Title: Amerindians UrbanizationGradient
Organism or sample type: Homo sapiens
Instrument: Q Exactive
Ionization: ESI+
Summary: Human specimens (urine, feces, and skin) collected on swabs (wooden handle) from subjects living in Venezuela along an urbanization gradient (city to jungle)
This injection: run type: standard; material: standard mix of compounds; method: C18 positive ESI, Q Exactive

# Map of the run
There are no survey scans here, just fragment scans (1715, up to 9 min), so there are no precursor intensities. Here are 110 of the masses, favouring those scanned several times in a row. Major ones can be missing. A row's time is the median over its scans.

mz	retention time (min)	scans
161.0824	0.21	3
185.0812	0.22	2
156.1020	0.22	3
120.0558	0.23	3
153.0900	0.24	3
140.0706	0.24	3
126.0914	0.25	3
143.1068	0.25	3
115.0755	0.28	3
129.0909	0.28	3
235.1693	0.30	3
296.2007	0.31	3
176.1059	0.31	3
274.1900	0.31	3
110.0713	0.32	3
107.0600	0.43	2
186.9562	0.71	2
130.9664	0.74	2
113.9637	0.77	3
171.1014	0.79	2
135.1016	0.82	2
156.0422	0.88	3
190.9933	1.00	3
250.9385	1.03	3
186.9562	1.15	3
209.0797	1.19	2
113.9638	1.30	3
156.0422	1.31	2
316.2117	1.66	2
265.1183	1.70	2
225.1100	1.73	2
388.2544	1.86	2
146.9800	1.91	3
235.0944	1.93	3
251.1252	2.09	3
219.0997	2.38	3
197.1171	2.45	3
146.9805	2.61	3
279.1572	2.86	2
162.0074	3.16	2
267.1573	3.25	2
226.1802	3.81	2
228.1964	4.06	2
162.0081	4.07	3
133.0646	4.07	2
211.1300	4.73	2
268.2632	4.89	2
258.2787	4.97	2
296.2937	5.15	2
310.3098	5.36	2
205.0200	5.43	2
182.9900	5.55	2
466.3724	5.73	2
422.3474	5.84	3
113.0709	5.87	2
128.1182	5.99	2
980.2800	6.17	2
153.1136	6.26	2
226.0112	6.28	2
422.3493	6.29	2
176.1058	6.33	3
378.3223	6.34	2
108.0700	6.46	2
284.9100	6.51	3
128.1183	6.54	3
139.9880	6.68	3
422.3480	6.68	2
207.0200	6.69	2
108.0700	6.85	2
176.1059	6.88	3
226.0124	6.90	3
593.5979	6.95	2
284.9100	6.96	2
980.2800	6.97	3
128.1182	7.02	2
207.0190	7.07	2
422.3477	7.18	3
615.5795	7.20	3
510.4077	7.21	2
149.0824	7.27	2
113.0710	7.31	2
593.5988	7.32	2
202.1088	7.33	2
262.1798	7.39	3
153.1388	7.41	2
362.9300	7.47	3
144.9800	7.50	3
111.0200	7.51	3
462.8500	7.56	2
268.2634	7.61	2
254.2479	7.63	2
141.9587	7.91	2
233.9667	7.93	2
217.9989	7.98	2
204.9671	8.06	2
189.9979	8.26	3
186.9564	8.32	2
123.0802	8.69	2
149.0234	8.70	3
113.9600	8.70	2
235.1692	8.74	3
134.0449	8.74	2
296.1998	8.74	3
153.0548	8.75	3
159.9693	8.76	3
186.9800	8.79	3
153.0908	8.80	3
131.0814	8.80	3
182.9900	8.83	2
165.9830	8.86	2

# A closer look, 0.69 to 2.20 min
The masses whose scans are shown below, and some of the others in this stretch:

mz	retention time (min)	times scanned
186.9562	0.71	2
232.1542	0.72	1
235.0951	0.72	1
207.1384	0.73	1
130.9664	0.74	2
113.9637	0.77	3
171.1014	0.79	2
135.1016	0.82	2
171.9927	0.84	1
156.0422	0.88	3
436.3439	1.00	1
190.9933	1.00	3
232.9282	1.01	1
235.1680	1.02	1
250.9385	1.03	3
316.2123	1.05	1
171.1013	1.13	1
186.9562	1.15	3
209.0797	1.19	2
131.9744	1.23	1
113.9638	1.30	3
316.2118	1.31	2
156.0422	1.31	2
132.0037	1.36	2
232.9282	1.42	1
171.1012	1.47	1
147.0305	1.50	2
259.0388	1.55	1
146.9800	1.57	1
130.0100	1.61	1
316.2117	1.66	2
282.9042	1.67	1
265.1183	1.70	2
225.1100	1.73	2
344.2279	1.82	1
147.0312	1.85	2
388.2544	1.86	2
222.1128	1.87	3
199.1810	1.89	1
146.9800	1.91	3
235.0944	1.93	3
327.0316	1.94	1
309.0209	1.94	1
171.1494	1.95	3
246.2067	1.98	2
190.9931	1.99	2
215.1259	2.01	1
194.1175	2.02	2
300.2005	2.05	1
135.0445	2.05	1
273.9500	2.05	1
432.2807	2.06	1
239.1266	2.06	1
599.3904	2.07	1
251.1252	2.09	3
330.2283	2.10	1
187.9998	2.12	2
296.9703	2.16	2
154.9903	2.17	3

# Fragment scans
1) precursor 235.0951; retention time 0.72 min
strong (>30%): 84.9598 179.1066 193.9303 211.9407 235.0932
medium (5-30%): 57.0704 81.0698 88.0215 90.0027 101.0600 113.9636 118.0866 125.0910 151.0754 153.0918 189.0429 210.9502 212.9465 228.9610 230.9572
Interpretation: Fragments with one fitting formula: 153.0918 C9H13O2+, 118.0866 C5H12NO2+, 101.0600 C5H9O2+, 81.0698 C6H9+, 57.0704 C4H9+. No formula scored well. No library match.

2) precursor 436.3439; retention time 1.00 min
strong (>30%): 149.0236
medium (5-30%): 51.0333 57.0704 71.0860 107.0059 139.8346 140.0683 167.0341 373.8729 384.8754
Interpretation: C26H46NO4+; most likely C26H42O4 as [M+NH4]+. No structure assigned. Class: Benzene and substituted derivatives.
Candidates for C26H42O4 [M+NH4]+, with the chance of each: 0.11 Dinonyl phthalate, CCCCCCCCCOC(=O)c1ccccc1C(=O)OCCCCCCCCC | 0.05 Octyl decyl phthalate, CCCCCCCCCCOC(=O)c1ccccc1C(=O)OCCCCCCCC | 0.04 1-O-heptyl 2-O-undecyl benzene-1,2-dicarboxylate, CCCCCCCCCCCOC(=O)c1ccccc1C(=O)OCCCCCCC | 0.03 bis(2-ethylheptyl) benzene-1,2-dicarboxylate, CCCCCC(CC)COC(=O)c1ccccc1C(=O)OCC(CC)CCCCC | 0.77 other
Assigned peaks: m/z 57.0704 C4H9+ | m/z 71.0860 C5H11+ | m/z 149.0236 C8H5O3+ | m/z 167.0341 C8H7O4+

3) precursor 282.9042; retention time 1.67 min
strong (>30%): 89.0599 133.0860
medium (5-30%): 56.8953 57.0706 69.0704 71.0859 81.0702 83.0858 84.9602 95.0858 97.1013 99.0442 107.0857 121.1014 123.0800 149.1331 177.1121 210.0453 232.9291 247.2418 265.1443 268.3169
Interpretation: Fragments with one fitting formula: 81.0702 C6H9+, 71.0859 C5H11+, 69.0704 C5H9+, 57.0706 C4H9+. No formula scored well. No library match.

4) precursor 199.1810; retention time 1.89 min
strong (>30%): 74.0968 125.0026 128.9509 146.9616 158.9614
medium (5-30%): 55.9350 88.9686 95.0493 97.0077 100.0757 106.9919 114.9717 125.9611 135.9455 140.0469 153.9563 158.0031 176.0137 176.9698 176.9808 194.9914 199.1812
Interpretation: Best ion formula, uncertain: C11H23N2O+. This scan alone may not settle the call. Much of the strong signal is not assigned to this ion.

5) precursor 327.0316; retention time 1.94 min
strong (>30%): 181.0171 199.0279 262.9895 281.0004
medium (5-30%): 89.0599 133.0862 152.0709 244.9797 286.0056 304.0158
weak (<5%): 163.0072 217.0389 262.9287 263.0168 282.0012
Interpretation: Fragments with one fitting formula: 89.0599 C4H9O2+. Possible markers: 89.0599 (polyethylene glycol unit). No formula scored well. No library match.

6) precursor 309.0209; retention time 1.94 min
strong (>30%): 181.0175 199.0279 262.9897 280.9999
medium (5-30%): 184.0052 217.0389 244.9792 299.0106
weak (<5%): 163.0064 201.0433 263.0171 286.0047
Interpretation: Probably not a sample metabolite as such: calcium adduct ion, CaC11H13N2O4S+.

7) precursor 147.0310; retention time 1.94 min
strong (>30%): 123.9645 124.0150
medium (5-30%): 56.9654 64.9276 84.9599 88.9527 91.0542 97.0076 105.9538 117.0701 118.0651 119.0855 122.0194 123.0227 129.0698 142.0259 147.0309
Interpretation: No formula scored well. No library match.

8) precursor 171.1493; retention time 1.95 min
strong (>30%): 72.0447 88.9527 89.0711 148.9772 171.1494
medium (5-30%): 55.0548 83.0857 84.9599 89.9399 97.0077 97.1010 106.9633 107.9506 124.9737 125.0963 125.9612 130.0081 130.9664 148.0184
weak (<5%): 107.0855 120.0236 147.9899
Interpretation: C9H19N2O+; most likely C9H18N2O as [M+H]+. No structure assigned.

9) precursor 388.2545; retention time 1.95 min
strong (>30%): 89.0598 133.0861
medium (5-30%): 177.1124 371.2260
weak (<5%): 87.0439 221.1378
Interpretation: Likely Octaethylene glycol, OCCOCCOCCOCCOCCOCCOCCOCCO (C16H34O9, [M+NH4]+). Class: Organooxygen compounds.
Candidates for C16H34O9 [M+NH4]+, with the chance of each: 0.75 Octaethylene glycol, OCCOCCOCCOCCOCCOCCOCCOCCO | 0.25 other
Assigned peaks: m/z 89.0598 C4H9O2+ (*CCOCCO) | m/z 133.0861 C6H13O3+ (*CCOCCOCCO) | m/z 177.1124 C8H17O4+ (*CCOCCOCCOCCO)

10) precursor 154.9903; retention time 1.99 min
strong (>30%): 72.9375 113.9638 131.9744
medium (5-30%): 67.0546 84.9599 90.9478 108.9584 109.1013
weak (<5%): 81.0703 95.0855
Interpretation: Reads as inorganic or metal-containing ion.

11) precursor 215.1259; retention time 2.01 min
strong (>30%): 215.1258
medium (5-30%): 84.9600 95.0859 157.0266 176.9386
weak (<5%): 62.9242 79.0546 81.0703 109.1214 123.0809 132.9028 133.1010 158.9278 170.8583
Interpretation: No formula scored well. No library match.

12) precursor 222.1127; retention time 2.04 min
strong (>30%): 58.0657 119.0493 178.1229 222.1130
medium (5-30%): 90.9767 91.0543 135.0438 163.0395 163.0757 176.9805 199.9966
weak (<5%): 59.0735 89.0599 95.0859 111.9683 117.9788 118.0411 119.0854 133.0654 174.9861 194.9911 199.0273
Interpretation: Best ion formula, uncertain: C12H16NO3+.
Assigned peaks: m/z 58.0657 C3H8N+ | m/z 91.0543 C7H7+ | m/z 119.0493 C8H7O+ | m/z 119.0854 C9H11+ | m/z 133.0654 C9H9O+ (C3H7NO2 lost) | m/z 135.0438 C8H7O2+ (C4H9NO lost) | m/z 163.0395 C9H7O3+ (C3H9N lost) | m/z 163.0757 C10H11O2+ (C2H5NO lost) | m/z 178.1229 C11H16NO+ (CO2 lost) | m/z 222.1130 C12H16NO3+ (precursor)

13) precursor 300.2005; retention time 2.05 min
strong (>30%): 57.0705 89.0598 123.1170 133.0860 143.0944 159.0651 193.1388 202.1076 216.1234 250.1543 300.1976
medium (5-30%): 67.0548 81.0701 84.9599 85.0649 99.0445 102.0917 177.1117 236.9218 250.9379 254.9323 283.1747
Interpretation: Losses from the precursor: NH3 to 283.1747. Fragments with one fitting formula: 123.1170 C9H15+, 102.0917 C5H12NO+, 99.0445 C5H7O2+, 89.0598 C4H9O2+, 85.0649 C5H9O+, 81.0701 C6H9+, 67.0548 C5H7+, 57.0705 C4H9+. Possible markers: 89.0598 (polyethylene glycol unit). No formula scored well. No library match.

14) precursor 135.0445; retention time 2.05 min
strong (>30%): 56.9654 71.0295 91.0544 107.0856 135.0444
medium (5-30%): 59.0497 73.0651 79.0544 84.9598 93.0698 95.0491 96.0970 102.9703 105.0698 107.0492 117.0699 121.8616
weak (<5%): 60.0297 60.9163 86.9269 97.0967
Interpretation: Best ion formula, uncertain: C8H7O2+. May be an in-source fragment.

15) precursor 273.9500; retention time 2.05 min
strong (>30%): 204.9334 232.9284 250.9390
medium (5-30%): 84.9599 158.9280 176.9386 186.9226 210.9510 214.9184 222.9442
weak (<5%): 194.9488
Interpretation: Reads as inorganic or metal-containing ion.

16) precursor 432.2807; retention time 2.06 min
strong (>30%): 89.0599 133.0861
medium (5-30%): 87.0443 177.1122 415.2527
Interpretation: Likely Nonaethylene glycol, OCCOCCOCCOCCOCCOCCOCCOCCOCCO (C18H38O10, [M+NH4]+). Class: Organooxygen compounds.
Candidates for C18H38O10 [M+NH4]+, with the chance of each: 0.88 Nonaethylene glycol, OCCOCCOCCOCCOCCOCCOCCOCCOCCO | 0.12 other
Assigned peaks: m/z 87.0443 C4H7O2+ | m/z 89.0599 C4H9O2+ (*CCOCCO) | m/z 133.0861 C6H13O3+ (*CCOCCOCCO) | m/z 177.1122 C8H17O4+ (*CCOCCOCCOCCO) | m/z 415.2527 C18H39O10+ (NH3 lost)

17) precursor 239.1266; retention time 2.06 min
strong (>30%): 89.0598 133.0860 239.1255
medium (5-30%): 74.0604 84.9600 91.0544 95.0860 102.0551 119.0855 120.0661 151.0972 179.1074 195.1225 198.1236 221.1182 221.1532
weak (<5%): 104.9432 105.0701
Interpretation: Formula candidates: C13H19O4+, score 0.65. Top candidate: [M+H]+ of C13H18O4. Under C13H19O4+: assigned ions: 221.1182 C13H17O3+, 179.1074 C11H15O2+, 151.0972 C6H15O4+, 133.0860 C6H13O3+, 119.0855 C9H11+, 105.0701 C8H9+, 95.0860 C7H11+, 91.0544 C7H7+, 89.0598 C4H9O2+. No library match.

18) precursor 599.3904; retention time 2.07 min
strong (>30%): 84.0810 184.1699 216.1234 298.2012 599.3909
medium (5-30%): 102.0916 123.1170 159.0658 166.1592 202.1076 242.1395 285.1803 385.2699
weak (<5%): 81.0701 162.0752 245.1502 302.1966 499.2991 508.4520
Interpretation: Best ion formula, uncertain: C31H55N2O9+.
Assigned peaks: m/z 81.0701 C6H9+ | m/z 84.0810 C5H10N+ | m/z 102.0916 C5H12NO+ | m/z 123.1170 C9H15+ | m/z 159.0658 C7H11O4+ | m/z 166.1592 C11H20N+ | m/z 184.1699 C11H22NO+ | m/z 202.1076 C9H16NO4+ | m/z 216.1234 C10H18NO4+ | m/z 242.1395 C12H20NO4+ | m/z 285.1803 C14H25N2O4+ | m/z 298.2012 C16H28NO4+ | m/z 302.1966 C15H28NO5+ | m/z 385.2699 C20H37N2O5+ | m/z 599.3909 C31H55N2O9+ (precursor)

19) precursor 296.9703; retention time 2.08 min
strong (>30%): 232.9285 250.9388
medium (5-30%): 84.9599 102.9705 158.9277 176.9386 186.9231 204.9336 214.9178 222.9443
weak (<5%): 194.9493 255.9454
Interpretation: Reads as inorganic or metal-containing ion.

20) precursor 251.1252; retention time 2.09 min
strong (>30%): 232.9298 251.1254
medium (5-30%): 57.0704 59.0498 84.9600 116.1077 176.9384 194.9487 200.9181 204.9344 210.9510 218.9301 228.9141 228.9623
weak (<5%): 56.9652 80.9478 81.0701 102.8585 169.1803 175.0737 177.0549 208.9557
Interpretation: Best ion formula, uncertain: C12H20NaO4+. This scan alone may not settle the call.

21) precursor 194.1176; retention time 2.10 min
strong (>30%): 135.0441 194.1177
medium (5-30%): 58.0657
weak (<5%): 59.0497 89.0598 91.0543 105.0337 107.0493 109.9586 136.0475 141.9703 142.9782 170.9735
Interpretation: [M]+ of C11H16NO2; best candidate, uncertain: (4-carboxyphenyl)methyl-trimethylazanium, C[N+](C)(C)Cc1ccc(C(=O)O)cc1.
Candidates for C11H16NO2 [M]+, with the chance of each: 0.55 (4-carboxyphenyl)methyl-trimethylazanium, C[N+](C)(C)Cc1ccc(C(=O)O)cc1 | 0.06 (3-carboxyphenyl)methyl-trimethylazanium, C[N+](C)(C)Cc1cccc(C(=O)O)c1 | 0.39 other
Assigned peaks: m/z 58.0657 C3H8N+ | m/z 59.0497 C3H7O+ | m/z 91.0543 C7H7+ | m/z 105.0337 C7H5O+ (C4H11NO lost) | m/z 107.0493 C7H7O+ (C4H9NO lost) | m/z 135.0441 C8H7O2+ (C3H9N lost) | m/z 194.1177 C11H16NO2+ (precursor)

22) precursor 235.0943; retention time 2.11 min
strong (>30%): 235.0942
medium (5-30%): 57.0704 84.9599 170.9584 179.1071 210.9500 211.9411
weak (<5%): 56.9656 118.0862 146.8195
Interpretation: Composition C11H16NaO4+; not identified further. This ion alone may not settle the call.

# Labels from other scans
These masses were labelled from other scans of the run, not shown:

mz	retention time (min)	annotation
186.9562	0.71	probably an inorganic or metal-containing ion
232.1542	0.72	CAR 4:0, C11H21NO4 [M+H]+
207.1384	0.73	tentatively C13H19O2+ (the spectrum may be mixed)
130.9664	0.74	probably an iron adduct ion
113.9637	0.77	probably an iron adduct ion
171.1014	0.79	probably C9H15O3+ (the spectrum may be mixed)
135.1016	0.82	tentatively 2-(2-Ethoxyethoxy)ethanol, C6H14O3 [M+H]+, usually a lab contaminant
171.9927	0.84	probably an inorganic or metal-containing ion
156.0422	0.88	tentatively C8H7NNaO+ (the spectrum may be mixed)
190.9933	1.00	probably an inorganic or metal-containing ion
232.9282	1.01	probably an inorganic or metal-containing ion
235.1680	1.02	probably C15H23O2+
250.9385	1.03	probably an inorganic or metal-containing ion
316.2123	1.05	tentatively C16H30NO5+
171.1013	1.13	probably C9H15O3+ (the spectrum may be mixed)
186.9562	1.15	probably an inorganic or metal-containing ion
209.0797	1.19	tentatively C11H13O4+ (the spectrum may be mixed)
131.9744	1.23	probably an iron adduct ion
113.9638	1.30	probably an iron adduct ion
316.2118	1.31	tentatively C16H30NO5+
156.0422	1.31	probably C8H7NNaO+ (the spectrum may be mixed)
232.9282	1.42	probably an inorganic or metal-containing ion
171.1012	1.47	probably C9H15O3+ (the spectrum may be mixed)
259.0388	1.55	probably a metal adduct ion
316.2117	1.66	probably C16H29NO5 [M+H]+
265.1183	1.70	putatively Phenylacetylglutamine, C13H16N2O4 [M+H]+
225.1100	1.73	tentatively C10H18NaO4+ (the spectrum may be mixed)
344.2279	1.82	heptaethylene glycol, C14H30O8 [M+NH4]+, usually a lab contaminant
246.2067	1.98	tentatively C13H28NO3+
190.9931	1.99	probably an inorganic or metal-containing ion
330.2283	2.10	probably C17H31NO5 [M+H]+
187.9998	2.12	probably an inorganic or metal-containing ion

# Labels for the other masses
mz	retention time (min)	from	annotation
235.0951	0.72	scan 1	no label
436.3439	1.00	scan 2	probably C26H42O4 [M+NH4]+
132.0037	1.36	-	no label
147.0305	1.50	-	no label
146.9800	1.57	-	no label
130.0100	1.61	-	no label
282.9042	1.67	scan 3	no label
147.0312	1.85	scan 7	no label
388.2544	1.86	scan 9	likely Octaethylene glycol, C16H34O9 [M+NH4]+, usually a lab contaminant
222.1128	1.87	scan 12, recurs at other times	tentatively C12H16NO3+ (perhaps background, or a peak's tail)
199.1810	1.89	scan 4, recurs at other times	tentatively C11H23N2O+ (the spectrum may be mixed) (perhaps background, or a peak's tail)
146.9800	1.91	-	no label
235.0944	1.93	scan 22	probably C11H16NaO4+
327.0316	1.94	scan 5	no label
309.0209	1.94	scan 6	probably a calcium adduct ion
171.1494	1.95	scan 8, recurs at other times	probably C9H18N2O [M+H]+ (perhaps background, or a peak's tail)
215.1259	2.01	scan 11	no label
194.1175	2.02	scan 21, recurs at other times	tentatively (4-carboxyphenyl)methyl-trimethylazanium, C11H16NO2 [M]+, usually a lab contaminant (perhaps background, or a peak's tail)
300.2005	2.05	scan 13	no label
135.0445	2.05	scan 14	tentatively C8H7O2+
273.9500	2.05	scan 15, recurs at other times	probably an inorganic or metal-containing ion (perhaps background, or a peak's tail)
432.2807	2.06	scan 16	likely Nonaethylene glycol, C18H38O10 [M+NH4]+, usually a lab contaminant
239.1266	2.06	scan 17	no label
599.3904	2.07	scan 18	tentatively C31H55N2O9+
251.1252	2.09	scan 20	tentatively C12H20NaO4+
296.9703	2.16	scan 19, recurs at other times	probably an inorganic or metal-containing ion (perhaps background, or a peak's tail)
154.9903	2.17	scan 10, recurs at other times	probably an inorganic or metal-containing ion (perhaps background, or a peak's tail)